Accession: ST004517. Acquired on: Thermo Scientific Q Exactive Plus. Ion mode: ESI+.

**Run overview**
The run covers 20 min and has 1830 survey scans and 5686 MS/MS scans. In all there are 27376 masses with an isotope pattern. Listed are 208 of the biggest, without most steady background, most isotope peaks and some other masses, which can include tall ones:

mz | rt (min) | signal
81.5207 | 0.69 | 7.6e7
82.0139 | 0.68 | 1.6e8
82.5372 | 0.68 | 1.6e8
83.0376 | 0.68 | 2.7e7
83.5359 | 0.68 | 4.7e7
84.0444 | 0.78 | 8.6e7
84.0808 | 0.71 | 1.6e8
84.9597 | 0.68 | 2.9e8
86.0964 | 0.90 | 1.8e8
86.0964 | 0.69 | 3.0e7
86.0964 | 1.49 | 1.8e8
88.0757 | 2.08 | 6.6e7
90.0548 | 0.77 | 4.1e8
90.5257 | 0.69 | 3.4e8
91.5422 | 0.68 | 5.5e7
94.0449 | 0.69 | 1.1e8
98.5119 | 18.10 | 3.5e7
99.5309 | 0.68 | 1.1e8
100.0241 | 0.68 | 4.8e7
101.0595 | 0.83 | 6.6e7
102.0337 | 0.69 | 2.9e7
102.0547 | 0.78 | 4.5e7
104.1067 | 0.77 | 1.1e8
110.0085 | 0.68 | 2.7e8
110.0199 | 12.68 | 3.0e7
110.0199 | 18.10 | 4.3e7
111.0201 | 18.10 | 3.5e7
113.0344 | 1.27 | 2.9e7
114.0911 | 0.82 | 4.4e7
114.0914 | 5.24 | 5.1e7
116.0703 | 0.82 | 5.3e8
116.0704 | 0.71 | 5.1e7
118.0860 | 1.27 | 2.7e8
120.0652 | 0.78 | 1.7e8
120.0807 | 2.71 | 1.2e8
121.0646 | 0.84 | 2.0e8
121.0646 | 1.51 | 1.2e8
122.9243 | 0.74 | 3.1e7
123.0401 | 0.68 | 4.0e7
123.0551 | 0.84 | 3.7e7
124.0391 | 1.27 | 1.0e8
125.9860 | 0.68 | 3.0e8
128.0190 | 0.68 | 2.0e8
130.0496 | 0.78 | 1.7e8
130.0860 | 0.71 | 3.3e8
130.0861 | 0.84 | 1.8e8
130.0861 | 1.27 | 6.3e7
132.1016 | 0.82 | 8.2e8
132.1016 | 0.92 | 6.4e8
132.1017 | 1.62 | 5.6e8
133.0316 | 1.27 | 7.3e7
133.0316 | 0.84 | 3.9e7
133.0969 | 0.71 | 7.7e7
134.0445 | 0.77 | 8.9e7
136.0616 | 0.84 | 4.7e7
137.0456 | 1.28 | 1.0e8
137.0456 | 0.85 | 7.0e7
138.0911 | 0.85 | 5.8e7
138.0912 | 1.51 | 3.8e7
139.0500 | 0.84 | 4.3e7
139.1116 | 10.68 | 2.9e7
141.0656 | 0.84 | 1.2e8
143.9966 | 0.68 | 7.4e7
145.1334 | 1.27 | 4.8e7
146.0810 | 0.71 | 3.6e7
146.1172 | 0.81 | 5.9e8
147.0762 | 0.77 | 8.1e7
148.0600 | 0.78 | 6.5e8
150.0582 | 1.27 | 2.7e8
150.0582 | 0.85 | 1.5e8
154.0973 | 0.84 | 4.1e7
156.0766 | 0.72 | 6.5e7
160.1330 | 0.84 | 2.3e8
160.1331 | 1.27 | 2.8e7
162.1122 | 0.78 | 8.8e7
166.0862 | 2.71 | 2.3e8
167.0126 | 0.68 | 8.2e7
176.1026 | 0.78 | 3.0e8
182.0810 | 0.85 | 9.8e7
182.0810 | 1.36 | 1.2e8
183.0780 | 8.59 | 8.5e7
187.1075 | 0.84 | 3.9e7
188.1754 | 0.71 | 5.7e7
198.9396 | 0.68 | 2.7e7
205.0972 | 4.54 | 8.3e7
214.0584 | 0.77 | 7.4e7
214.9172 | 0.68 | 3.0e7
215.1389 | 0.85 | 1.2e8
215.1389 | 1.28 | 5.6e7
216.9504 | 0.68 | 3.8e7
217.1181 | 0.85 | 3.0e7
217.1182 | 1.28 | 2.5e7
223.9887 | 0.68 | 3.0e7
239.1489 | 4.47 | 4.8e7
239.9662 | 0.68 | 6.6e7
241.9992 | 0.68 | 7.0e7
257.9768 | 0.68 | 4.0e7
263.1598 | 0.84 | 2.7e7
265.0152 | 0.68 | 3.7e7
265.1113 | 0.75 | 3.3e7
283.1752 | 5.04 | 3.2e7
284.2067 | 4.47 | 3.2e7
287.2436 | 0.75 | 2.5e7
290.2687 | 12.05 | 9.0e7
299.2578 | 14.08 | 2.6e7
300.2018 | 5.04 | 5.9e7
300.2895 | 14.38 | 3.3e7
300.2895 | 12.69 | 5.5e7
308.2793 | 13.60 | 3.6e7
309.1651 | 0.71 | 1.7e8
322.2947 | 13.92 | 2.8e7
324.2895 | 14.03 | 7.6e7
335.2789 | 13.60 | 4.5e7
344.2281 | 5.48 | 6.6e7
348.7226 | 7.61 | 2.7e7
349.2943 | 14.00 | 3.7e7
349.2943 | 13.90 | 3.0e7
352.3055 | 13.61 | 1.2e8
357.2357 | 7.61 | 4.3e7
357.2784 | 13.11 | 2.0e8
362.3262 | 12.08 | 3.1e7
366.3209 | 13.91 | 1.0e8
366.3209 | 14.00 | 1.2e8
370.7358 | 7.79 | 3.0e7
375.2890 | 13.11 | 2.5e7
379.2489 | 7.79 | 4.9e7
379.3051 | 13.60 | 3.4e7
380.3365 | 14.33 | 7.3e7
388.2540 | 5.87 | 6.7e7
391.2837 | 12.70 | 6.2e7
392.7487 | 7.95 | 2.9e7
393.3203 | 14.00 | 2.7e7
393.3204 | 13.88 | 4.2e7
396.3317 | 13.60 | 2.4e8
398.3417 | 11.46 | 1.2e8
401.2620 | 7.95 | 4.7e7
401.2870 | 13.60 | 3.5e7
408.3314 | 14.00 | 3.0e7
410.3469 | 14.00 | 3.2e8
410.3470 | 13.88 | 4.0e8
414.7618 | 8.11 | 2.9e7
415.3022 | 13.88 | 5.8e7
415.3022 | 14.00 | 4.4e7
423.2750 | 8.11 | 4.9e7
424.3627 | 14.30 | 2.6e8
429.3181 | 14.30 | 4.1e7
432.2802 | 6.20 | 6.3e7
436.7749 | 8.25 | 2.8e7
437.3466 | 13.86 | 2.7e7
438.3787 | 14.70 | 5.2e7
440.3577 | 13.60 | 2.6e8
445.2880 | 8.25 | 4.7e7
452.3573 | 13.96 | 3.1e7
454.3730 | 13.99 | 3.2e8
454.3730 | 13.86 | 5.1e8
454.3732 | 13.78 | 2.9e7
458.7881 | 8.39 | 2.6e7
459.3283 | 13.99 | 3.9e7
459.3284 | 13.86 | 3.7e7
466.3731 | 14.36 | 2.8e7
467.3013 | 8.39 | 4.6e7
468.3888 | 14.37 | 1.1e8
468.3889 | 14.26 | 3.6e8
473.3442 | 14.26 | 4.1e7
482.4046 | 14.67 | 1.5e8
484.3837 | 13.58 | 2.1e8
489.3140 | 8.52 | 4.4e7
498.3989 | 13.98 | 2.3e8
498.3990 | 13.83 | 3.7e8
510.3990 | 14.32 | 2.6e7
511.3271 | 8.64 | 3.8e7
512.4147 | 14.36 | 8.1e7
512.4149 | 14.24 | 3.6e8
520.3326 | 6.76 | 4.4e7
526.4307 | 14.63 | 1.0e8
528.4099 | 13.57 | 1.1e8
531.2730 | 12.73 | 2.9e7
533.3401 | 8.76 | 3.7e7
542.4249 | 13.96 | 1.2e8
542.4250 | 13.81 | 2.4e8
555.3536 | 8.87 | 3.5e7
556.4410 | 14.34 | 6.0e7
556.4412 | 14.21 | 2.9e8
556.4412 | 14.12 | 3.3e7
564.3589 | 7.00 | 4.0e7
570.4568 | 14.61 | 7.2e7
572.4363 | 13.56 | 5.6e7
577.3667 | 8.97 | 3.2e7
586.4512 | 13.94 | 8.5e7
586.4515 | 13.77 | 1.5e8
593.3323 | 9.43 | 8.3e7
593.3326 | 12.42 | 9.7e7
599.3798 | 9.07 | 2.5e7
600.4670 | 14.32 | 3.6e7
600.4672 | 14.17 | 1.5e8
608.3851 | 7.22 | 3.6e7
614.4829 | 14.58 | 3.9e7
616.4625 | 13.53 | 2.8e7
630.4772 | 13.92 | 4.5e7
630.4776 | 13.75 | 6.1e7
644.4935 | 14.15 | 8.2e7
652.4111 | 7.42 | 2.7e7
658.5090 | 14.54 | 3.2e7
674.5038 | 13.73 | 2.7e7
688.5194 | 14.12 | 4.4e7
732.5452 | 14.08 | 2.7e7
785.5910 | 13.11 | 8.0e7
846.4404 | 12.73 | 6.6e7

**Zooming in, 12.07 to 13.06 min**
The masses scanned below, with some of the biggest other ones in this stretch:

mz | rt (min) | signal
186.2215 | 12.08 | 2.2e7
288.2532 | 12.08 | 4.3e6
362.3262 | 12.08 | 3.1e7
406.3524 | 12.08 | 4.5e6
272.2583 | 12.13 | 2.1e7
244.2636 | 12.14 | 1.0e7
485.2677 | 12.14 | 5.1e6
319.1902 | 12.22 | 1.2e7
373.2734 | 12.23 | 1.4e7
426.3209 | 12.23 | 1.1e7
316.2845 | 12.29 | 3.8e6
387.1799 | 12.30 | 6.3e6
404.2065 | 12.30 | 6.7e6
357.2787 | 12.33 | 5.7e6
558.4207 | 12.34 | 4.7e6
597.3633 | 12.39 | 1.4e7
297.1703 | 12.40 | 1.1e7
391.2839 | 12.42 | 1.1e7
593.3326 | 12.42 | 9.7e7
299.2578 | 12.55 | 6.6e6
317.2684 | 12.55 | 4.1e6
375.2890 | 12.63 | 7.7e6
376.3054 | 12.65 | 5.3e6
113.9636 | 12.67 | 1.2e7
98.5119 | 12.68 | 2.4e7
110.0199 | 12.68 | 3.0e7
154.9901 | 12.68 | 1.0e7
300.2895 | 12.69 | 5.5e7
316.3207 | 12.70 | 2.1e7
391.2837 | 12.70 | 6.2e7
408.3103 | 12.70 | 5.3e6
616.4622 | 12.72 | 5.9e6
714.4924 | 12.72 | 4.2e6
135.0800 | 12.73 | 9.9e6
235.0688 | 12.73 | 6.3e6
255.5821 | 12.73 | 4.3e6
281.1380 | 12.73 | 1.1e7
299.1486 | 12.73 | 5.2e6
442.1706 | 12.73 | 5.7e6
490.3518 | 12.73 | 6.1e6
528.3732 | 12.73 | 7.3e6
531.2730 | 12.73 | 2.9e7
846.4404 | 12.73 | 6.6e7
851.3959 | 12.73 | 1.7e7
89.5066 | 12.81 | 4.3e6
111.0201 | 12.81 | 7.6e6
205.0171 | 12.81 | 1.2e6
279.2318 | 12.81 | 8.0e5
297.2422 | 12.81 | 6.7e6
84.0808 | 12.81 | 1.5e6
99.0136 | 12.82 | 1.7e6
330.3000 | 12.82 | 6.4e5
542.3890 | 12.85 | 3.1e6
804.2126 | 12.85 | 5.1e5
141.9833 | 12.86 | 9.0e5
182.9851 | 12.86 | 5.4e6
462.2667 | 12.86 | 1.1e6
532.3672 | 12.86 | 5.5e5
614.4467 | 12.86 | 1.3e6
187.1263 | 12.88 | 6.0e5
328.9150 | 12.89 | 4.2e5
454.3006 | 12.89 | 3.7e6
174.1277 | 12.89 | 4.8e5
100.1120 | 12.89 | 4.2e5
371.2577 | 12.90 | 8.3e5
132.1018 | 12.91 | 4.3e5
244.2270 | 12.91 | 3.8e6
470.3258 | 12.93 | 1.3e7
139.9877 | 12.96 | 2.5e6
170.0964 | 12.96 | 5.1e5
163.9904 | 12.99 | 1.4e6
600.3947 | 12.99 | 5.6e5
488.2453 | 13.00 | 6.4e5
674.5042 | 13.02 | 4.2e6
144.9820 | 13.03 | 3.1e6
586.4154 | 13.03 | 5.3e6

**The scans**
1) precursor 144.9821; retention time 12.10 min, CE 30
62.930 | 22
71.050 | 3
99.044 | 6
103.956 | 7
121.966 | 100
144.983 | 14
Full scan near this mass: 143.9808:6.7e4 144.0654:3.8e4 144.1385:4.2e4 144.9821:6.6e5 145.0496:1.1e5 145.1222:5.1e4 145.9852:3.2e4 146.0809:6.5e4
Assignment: Reads as inorganic or metal-containing ion. Estimated probability 0.80.

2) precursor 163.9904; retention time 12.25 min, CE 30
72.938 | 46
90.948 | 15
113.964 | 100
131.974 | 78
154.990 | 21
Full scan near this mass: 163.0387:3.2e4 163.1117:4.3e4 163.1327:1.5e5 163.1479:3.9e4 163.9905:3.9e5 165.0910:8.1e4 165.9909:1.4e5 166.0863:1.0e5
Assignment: Reads as inorganic or metal-containing ion. Estimated probability 0.80.

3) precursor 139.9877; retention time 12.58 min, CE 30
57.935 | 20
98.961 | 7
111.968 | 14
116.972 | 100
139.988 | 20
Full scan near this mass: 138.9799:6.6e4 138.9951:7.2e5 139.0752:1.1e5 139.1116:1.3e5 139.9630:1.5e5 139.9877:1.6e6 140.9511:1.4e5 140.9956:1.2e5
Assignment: Reads as inorganic or metal-containing ion. Estimated probability 0.80.

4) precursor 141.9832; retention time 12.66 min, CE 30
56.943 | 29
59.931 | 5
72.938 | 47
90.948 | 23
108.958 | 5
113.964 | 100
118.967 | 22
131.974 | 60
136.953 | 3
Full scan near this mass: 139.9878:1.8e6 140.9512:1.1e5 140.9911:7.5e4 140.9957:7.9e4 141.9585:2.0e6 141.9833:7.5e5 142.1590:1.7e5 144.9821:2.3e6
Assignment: Reads as inorganic or metal-containing ion. Estimated probability 0.80. The spectrum may be mixed.

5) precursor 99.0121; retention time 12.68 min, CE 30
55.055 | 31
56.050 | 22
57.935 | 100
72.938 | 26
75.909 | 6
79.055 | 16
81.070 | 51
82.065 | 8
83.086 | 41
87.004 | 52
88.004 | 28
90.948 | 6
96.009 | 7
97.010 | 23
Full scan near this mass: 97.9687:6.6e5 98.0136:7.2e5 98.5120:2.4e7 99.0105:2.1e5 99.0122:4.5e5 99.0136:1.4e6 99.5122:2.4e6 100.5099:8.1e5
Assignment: No annotation. The spectrum may be mixed.

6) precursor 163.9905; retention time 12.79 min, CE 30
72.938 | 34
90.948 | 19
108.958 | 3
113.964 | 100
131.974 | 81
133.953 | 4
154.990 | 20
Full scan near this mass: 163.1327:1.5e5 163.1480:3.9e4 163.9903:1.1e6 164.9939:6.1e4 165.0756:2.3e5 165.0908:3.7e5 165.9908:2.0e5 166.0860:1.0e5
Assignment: Reads as inorganic or metal-containing ion. Estimated probability 0.80.

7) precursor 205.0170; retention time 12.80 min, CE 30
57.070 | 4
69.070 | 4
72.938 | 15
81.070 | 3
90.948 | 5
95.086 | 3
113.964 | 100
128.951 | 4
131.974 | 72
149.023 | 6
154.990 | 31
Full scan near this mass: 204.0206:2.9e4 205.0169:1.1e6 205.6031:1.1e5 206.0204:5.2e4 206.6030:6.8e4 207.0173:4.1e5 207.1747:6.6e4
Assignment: Reads as inorganic or metal-containing ion. Estimated probability 0.80.

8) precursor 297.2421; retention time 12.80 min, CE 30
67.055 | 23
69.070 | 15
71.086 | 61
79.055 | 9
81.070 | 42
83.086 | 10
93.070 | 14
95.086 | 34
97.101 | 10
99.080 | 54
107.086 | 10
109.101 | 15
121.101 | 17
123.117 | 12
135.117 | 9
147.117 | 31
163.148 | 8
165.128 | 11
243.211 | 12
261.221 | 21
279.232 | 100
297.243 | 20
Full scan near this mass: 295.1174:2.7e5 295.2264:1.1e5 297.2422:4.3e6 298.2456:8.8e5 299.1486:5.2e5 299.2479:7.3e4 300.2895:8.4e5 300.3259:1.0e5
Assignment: Ion formula C18H33O3+; adduct and structure open. Estimated probability 1.00.
Fragment ions: 297.243 C18H33O3+ (precursor) | 279.232 C18H31O2+ (loss of H2O) | 261.221 C18H29O+ (loss of 2 H2O) | 243.211 C18H27+ (loss of 3 H2O) | 165.128 C11H17O+ | 163.148 C12H19+ | 147.117 C11H15+ | 135.117 C10H15+ | 123.117 C9H15+ | 121.101 C9H13+ | 109.101 C8H13+ | 107.086 C8H11+ | 99.080 C6H11O+ | 97.101 C7H13+ | 95.086 C7H11+ | 93.070 C7H9+ | 83.086 C6H11+ | 81.070 C6H9+ | 79.055 C6H7+ | 71.086 C5H11+ | 69.070 C5H9+ | 67.055 C5H7+

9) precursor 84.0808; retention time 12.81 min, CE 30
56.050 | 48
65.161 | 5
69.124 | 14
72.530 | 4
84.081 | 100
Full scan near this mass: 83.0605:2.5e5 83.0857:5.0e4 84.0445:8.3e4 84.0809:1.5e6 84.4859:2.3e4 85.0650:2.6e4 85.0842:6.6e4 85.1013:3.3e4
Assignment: Ion formula C5H10N+; adduct and structure open. A better scan would help confirm this. Estimated probability 0.98.
Fragment ions: 84.081 C5H10N+ (precursor) | 56.050 C3H6N+ (loss of C2H4)

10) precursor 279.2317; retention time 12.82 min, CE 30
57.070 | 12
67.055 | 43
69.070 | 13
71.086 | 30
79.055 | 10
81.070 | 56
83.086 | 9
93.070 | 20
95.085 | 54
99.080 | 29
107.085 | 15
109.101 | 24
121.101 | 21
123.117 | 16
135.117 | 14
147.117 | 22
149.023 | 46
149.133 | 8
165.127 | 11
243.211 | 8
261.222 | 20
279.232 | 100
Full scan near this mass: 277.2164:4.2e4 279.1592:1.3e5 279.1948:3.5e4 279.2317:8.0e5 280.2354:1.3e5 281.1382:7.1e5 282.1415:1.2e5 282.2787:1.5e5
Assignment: Elutes with scan 8, whose fragments include this mass, so it may be a piece broken off in the ion source. Going by this scan only: Ion formula C18H31O2+; adduct and structure open. Estimated probability 1.00. Likely class: Fatty Acyls.
Fragment ions: 279.232 C18H31O2+ (precursor) | 261.222 C18H29O+ (loss of H2O) | 243.211 C18H27+ (loss of 2 H2O) | 165.127 C11H17O+ | 149.133 C11H17+ | 147.117 C11H15+ | 135.117 C10H15+ | 123.117 C9H15+ | 121.101 C9H13+ | 109.101 C8H13+ | 107.085 C8H11+ | 99.080 C6H11O+ | 95.085 C7H11+ | 93.070 C7H9+ | 83.086 C6H11+ | 81.070 C6H9+ | 79.055 C6H7+ | 71.086 C5H11+ | 69.070 C5H9+ | 67.055 C5H7+ | 57.070 C4H9+

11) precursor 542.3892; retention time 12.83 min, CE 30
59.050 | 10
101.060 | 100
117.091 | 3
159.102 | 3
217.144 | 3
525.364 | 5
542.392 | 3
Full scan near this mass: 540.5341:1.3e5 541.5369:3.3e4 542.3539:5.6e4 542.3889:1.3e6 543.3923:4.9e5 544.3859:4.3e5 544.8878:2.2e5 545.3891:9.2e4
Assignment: C26H56NO10+; most likely C26H52O10 as [M+NH4]+. No structure assigned. Estimated probability 0.84. Likely class: Carboxylic acids and derivatives.
Ranked candidates for C26H52O10 [M+NH4]+: CC(=O)OCC(C)OCC(C)OCC(C)OCC(C)OCC(C)OCC(C)OCC(C)OCC(C)O (in silico), p=0.15 | CC(=O)OCCCOCCCOCCCOCCCOCCCOCCCOCCCOCCCO, p=0.09 | CC(=O)OC(C)COC(C)COC(C)COC(C)COC(C)COC(C)COC(C)COC(C)CO (in silico), p=0.03 | not listed, p=0.73
Fragment ions: 542.392 C26H56NO10+ (precursor) | 525.364 C26H53O10+ (loss of NH3) | 101.060 C5H9O2+ | 59.050 C3H7O+

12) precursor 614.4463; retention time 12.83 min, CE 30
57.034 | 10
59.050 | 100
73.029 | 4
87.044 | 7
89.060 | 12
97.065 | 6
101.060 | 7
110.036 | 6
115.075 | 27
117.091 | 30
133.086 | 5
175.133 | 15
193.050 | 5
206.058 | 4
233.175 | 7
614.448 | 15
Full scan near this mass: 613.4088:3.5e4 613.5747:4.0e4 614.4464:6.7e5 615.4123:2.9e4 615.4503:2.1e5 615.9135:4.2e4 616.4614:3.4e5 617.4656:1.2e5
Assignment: C30H64NO11+; most likely C30H60O11 as [M+NH4]+. No structure assigned. Estimated probability 0.92. Likely class: Organooxygen compounds.
Ranked candidates for C30H60O11 [M+NH4]+: CC(O)COC(C)COC(C)COC(C)COC(C)COC(C)COC(C)COC(C)COC(C)COCC1CO1 (in silico), p=0.16 | CC(CO)OCC(C)OCC(C)OCC(C)OCC(C)OCC(C)OCC(C)OCC(C)OCC(C)OCC1CO1 (in silico), p=0.06 | not listed, p=0.78
Fragment ions: 614.448 C30H64NO11+ (precursor) | 233.175 C12H25O4+ | 193.050 C10H9O4+ | 175.133 C9H19O3+ | 117.091 C6H13O2+ | 115.075 C6H11O2+ | 101.060 C5H9O2+ | 97.065 C6H9O+ | 89.060 C4H9O2+ | 87.044 C4H7O2+ | 73.029 C3H5O2+ | 59.050 C3H7O+ | 57.034 C3H5O+

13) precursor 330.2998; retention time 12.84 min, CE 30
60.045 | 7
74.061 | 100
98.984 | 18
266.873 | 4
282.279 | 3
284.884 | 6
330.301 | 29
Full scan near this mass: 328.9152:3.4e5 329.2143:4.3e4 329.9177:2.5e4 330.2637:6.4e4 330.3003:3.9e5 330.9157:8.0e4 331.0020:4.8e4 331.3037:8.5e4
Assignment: Ion formula C19H40NO3+; adduct and structure open. Estimated probability 0.99.
Fragment ions: 330.301 C19H40NO3+ (precursor) | 74.061 C3H8NO+ | 60.045 C2H6NO+

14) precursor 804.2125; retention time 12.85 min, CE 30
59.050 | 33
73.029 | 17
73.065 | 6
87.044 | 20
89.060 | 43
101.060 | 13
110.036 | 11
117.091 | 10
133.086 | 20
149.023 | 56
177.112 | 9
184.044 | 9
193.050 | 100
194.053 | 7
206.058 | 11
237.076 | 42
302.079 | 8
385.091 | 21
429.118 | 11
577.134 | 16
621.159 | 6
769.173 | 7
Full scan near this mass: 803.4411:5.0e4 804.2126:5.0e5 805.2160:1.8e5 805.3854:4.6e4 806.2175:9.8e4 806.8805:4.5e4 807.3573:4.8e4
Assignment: Fragments with one fitting formula: 117.091 C6H13O2+, 101.060 C5H9O2+, 89.060 C4H9O2+, 87.044 C4H7O2+, 73.065 C4H9O+, 73.029 C3H5O2+, 59.050 C3H7O+. Often a marker: 89.060 (polyethylene glycol unit); isomers are possible.

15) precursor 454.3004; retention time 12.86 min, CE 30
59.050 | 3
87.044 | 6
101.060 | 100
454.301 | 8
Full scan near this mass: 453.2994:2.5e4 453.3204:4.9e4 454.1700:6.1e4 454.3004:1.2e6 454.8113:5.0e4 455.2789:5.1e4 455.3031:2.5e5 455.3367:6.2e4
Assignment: Ion C21H44NO9+; neutral C21H40O9, RDBE 2; structure open.
Fragment ions: 454.301 C21H44NO9+ (precursor) | 101.060 C5H9O2+ | 87.044 C4H7O2+

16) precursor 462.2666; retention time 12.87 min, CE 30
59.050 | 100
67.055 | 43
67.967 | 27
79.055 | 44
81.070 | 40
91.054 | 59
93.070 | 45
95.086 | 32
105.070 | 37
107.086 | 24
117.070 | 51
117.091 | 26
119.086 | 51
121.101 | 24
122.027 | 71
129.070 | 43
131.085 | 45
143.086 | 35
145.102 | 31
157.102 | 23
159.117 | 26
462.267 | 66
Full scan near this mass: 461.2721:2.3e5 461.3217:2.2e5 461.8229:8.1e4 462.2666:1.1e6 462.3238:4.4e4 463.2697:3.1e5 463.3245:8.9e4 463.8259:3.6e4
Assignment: Formula candidates: C26H40NO4S+ 0.77. If C26H40NO4S+: fragments: 159.117 C12H15+, 157.102 C12H13+, 145.102 C11H13+, 143.086 C11H11+, 131.085 C10H11+, 129.070 C10H9+, 122.027 C3H8NO2S+, 121.101 C9H13+, 119.086 C9H11+, 117.091 C6H13O2+, 117.070 C9H9+, 107.086 C8H11+, 105.070 C8H9+, 95.086 C7H11+, 93.070 C7H9+, 91.054 C7H7+, 81.070 C6H9+, 79.055 C6H7+, 67.055 C5H7+, 59.050 C3H7O+.

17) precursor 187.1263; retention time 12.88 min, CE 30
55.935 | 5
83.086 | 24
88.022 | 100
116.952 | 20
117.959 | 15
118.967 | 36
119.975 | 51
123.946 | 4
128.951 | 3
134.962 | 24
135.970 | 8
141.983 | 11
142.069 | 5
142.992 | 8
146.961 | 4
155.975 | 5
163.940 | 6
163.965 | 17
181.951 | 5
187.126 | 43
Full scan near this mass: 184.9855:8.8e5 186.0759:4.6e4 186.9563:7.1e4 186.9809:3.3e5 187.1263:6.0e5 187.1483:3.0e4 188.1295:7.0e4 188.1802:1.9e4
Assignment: Ion formula probably C9H19N2S+. The call may need more than this one scan. Much of the strong signal is not assigned to this ion.

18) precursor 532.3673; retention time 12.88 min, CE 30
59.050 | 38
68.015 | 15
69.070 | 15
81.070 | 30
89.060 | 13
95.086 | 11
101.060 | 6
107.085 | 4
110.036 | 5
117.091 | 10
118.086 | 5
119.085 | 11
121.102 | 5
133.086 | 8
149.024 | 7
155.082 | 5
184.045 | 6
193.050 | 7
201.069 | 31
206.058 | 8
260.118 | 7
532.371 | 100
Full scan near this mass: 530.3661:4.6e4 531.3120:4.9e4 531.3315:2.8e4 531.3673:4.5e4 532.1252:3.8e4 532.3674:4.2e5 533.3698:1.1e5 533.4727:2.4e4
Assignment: Fragments with one fitting formula: 155.082 C7H11N2O2+, 121.102 C9H13+, 119.085 C9H11+, 118.086 C5H12NO2+, 117.091 C6H13O2+, 107.085 C8H11+, 101.060 C5H9O2+, 95.086 C7H11+, 89.060 C4H9O2+, 81.070 C6H9+, 69.070 C5H9+, 59.050 C3H7O+. Often a marker: 89.060 (polyethylene glycol unit); isomers are possible.

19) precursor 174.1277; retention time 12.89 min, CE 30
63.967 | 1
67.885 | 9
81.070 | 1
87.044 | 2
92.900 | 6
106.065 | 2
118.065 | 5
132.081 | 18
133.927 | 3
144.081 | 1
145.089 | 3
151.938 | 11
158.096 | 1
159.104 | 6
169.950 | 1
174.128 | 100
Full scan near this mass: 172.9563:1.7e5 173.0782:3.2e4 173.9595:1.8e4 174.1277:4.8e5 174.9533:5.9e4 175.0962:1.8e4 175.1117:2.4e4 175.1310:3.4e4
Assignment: [M+H]+ of C12H15N; a weak lead is 2,2,4-Trimethyl-1,2-dihydroquinoline, CC1=CC(C)(C)Nc2ccccc21 or something close to it. Estimated probability 0.60.
Ranked candidates for C12H15N [M+H]+: 2,2,4-Trimethyl-1,2-dihydroquinoline, CC1=CC(C)(C)Nc2ccccc21, p=0.39 | not listed, p=0.61
Fragment ions: 174.128 C12H16N+ (precursor) | 159.104 C11H13N+• | 158.096 C11H12N+ (loss of CH4) | 145.089 C10H11N+• | 144.081 C10H10N+ (loss of C2H6) | 132.081 C9H10N+ (loss of C3H6) | 118.065 C8H8N+ (loss of C4H8) | 106.065 C7H8N+ (loss of C5H8) | 81.070 C6H9+ (loss of C6H7N)

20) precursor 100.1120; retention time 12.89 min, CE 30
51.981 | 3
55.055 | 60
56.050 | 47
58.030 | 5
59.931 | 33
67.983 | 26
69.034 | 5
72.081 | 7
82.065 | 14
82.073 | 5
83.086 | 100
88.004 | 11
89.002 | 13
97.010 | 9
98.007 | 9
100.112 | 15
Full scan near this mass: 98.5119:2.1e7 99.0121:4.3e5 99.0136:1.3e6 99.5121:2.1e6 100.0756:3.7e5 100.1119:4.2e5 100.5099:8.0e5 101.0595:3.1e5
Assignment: Likely Cyclohexylamine, NC1CCCCC1 (C6H13N, [M+H]+). Estimated probability 0.78. Likely class: Organonitrogen compounds. A better scan would help confirm this. The spectrum may be mixed.
Ranked candidates for C6H13N [M+H]+: Cyclohexylamine, NC1CCCCC1, p=0.78 | not listed, p=0.22
Fragment ions: 100.112 C6H14N+ (precursor) | 83.086 C6H11+ (loss of NH3) | 72.081 C4H10N+ (loss of C2H4) | 56.050 C3H6N+ (loss of C3H8) | 55.055 C4H7+ (loss of C2H7N)

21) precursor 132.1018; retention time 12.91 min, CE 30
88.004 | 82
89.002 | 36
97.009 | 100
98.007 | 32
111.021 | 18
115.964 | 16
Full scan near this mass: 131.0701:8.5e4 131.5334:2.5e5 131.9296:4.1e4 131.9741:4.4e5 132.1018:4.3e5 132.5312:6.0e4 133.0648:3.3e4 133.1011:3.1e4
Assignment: Ion formula C6H14NO2+; adduct and structure open. Much of the strong signal is not assigned to this ion. The spectrum may be mixed.

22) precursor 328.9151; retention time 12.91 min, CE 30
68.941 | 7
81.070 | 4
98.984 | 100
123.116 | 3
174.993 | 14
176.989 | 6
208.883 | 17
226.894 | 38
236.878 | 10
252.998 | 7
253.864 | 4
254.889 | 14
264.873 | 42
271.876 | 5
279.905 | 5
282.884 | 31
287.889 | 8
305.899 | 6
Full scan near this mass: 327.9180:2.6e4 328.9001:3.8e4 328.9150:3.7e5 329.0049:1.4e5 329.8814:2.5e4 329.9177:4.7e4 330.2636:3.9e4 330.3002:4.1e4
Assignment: Reads as inorganic or metal-containing ion. Estimated probability 0.80.

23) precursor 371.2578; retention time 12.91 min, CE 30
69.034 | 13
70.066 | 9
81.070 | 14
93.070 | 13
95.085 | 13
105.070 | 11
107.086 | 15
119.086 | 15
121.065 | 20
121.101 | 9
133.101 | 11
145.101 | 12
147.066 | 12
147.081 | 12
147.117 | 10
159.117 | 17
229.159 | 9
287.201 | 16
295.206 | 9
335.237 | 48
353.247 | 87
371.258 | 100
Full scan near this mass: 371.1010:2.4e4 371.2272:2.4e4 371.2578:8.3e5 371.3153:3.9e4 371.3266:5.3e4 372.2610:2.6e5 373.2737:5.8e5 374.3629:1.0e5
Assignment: Precursor loses H2O to 353.247, 2 H2O to 335.237. Fragments with one fitting formula: 159.117 C12H15+, 147.117 C11H15+, 145.101 C11H13+, 121.101 C9H13+, 121.065 C8H9O+, 119.086 C9H11+, 107.086 C8H11+, 105.070 C8H9+, 95.085 C7H11+, 93.070 C7H9+, 81.070 C6H9+, 70.066 C4H8N+, 69.034 C4H5O+.

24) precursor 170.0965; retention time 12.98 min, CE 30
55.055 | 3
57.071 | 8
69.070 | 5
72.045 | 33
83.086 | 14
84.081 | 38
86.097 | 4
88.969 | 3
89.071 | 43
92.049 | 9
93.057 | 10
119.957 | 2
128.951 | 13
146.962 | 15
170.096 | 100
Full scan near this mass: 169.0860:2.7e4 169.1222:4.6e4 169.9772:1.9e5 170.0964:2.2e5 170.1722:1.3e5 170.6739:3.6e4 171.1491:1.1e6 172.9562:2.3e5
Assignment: Ion formula C12H12N+; adduct and structure open. The spectrum may be mixed.

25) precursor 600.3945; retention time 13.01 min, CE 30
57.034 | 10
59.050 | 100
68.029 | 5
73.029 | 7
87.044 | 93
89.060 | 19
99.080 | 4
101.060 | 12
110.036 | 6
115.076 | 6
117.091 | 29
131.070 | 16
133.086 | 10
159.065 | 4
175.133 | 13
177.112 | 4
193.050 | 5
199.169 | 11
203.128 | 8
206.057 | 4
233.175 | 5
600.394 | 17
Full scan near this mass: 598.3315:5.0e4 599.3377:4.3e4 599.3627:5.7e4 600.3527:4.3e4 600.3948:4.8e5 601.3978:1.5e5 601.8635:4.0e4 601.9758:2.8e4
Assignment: Formula candidates: C28H58NO12+ 0.70. If right, neutral C28H54O12, [M+NH4]+. If C28H58NO12+: assigned product ions: 233.175 C12H25O4+, 203.128 C10H19O4+, 199.169 C12H23O2+, 193.050 C10H9O4+, 175.133 C9H19O3+, 131.070 C6H11O3+, 117.091 C6H13O2+, 115.076 C6H11O2+, 101.060 C5H9O2+, 99.080 C6H11O+, 89.060 C4H9O2+, 87.044 C4H7O2+, 73.029 C3H5O2+, 59.050 C3H7O+, 57.034 C3H5O+.

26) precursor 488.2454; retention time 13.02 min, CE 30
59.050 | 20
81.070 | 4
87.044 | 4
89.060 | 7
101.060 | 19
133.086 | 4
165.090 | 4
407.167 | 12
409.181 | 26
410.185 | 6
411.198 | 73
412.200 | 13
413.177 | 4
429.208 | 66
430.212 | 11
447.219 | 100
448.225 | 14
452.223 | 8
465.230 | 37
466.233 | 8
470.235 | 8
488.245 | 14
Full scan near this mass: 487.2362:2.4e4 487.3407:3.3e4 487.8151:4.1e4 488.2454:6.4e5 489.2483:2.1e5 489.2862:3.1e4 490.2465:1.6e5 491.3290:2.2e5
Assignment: Fragments with one fitting formula: 101.060 C5H9O2+, 89.060 C4H9O2+, 59.050 C3H7O+.

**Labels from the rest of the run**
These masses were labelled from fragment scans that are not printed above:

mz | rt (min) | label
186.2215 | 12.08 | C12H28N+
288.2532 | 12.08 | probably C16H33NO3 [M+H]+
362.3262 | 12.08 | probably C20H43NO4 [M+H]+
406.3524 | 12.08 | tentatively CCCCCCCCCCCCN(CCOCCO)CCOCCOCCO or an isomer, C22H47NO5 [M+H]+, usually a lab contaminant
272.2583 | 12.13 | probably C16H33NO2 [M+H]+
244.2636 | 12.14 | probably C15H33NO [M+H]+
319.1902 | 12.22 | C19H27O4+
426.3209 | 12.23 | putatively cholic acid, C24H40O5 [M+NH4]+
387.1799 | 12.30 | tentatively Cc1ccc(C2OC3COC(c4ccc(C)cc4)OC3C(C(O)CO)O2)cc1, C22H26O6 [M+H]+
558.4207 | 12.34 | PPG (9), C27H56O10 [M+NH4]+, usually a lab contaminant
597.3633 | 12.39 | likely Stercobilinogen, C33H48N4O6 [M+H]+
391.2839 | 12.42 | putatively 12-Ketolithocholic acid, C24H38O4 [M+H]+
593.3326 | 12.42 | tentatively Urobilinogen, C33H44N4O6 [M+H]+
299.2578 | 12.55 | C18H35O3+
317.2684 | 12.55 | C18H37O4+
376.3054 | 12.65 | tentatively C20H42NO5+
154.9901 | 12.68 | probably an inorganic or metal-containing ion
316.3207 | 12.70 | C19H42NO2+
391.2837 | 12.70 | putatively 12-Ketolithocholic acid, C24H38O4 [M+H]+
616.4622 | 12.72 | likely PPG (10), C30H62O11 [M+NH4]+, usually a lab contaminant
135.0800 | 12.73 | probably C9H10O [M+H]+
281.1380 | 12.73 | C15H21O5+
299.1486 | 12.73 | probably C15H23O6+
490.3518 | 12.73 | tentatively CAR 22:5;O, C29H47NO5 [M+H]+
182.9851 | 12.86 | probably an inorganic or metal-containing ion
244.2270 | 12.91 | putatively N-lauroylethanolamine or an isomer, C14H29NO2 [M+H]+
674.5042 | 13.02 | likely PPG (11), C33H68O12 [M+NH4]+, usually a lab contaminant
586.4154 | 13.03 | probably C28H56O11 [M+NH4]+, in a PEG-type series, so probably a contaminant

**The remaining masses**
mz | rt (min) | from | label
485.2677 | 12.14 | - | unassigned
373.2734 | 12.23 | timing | probably [M+H-2H2O]+ of the molecule that gives 426.3209 (putatively cholic acid)
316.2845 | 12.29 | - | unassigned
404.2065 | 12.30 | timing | probably [M+NH4]+ of the molecule that gives 387.1799 (C22H26O6)
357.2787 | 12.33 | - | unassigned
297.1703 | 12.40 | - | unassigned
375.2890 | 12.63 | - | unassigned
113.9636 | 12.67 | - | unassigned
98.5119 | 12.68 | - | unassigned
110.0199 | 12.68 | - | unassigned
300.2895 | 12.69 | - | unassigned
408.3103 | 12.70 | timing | probably [M+NH4]+ of the molecule that gives 391.2837 (putatively 12-Ketolithocholic acid)
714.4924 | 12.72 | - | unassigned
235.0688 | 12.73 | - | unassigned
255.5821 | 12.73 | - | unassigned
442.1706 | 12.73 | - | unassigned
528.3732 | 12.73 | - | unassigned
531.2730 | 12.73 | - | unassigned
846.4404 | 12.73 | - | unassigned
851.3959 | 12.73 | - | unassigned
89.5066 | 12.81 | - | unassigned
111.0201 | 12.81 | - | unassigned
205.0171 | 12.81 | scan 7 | probably an inorganic or metal-containing ion
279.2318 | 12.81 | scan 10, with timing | C18H31O2+, probably an in-source fragment of the molecule that gives 297.2422 (C18H33O3+)
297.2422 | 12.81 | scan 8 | C18H33O3+
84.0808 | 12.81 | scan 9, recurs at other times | probably C5H10N+ (perhaps background, or a peak's tail)
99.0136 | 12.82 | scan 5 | unassigned
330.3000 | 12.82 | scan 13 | C19H40NO3+
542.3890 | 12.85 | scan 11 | probably C26H52O10 [M+NH4]+, in a PEG-type series, so probably a contaminant
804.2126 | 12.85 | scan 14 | unassigned
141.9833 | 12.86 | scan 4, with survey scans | probably an isotope peak of 139.9877
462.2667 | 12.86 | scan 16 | unassigned
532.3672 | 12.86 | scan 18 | unassigned
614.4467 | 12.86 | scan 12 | probably C30H60O11 [M+NH4]+
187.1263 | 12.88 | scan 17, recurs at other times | tentatively C9H19N2S+ (the spectrum may be mixed) (perhaps background, or a peak's tail)
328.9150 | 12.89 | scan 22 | probably an inorganic or metal-containing ion
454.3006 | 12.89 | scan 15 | C21H44NO9+
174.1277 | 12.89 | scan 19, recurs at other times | tentatively 2,2,4-Trimethyl-1,2-dihydroquinoline or an isomer, C12H15N [M+H]+, usually a lab contaminant (perhaps background, or a peak's tail)
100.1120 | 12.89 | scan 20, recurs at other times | likely Cyclohexylamine, C6H13N [M+H]+ (the spectrum may be mixed), usually a lab contaminant (perhaps background, or a peak's tail)
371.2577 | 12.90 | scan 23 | unassigned
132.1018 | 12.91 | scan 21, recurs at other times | probably C6H14NO2+ (the spectrum may be mixed) (perhaps background, or a peak's tail)
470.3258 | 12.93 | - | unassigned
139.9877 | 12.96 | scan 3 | probably an inorganic or metal-containing ion
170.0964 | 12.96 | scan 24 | probably C12H12N+ (the spectrum may be mixed)
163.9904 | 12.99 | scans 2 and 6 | probably an inorganic or metal-containing ion
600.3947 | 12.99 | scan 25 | unassigned
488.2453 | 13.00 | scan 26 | unassigned
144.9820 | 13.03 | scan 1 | probably an inorganic or metal-containing ion

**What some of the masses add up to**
- At 12.23 min, 2 masses probably come from one molecule, putatively cholic acid (C24H40O5): 426.3209 [M+NH4]+ and 373.2734 [M+H-2H2O]+.
- At 12.30 min, 2 masses probably come from one molecule, tentatively Cc1ccc(C2OC3COC(c4ccc(C)cc4)OC3C(C(O)CO)O2)cc1 (C22H26O6): 387.1799 [M+H]+ and 404.2065 [M+NH4]+.
- At 12.70 min, 2 masses probably come from one molecule, putatively 12-Ketolithocholic acid (C24H38O4): 391.2837 [M+H]+ and 408.3103 [M+NH4]+.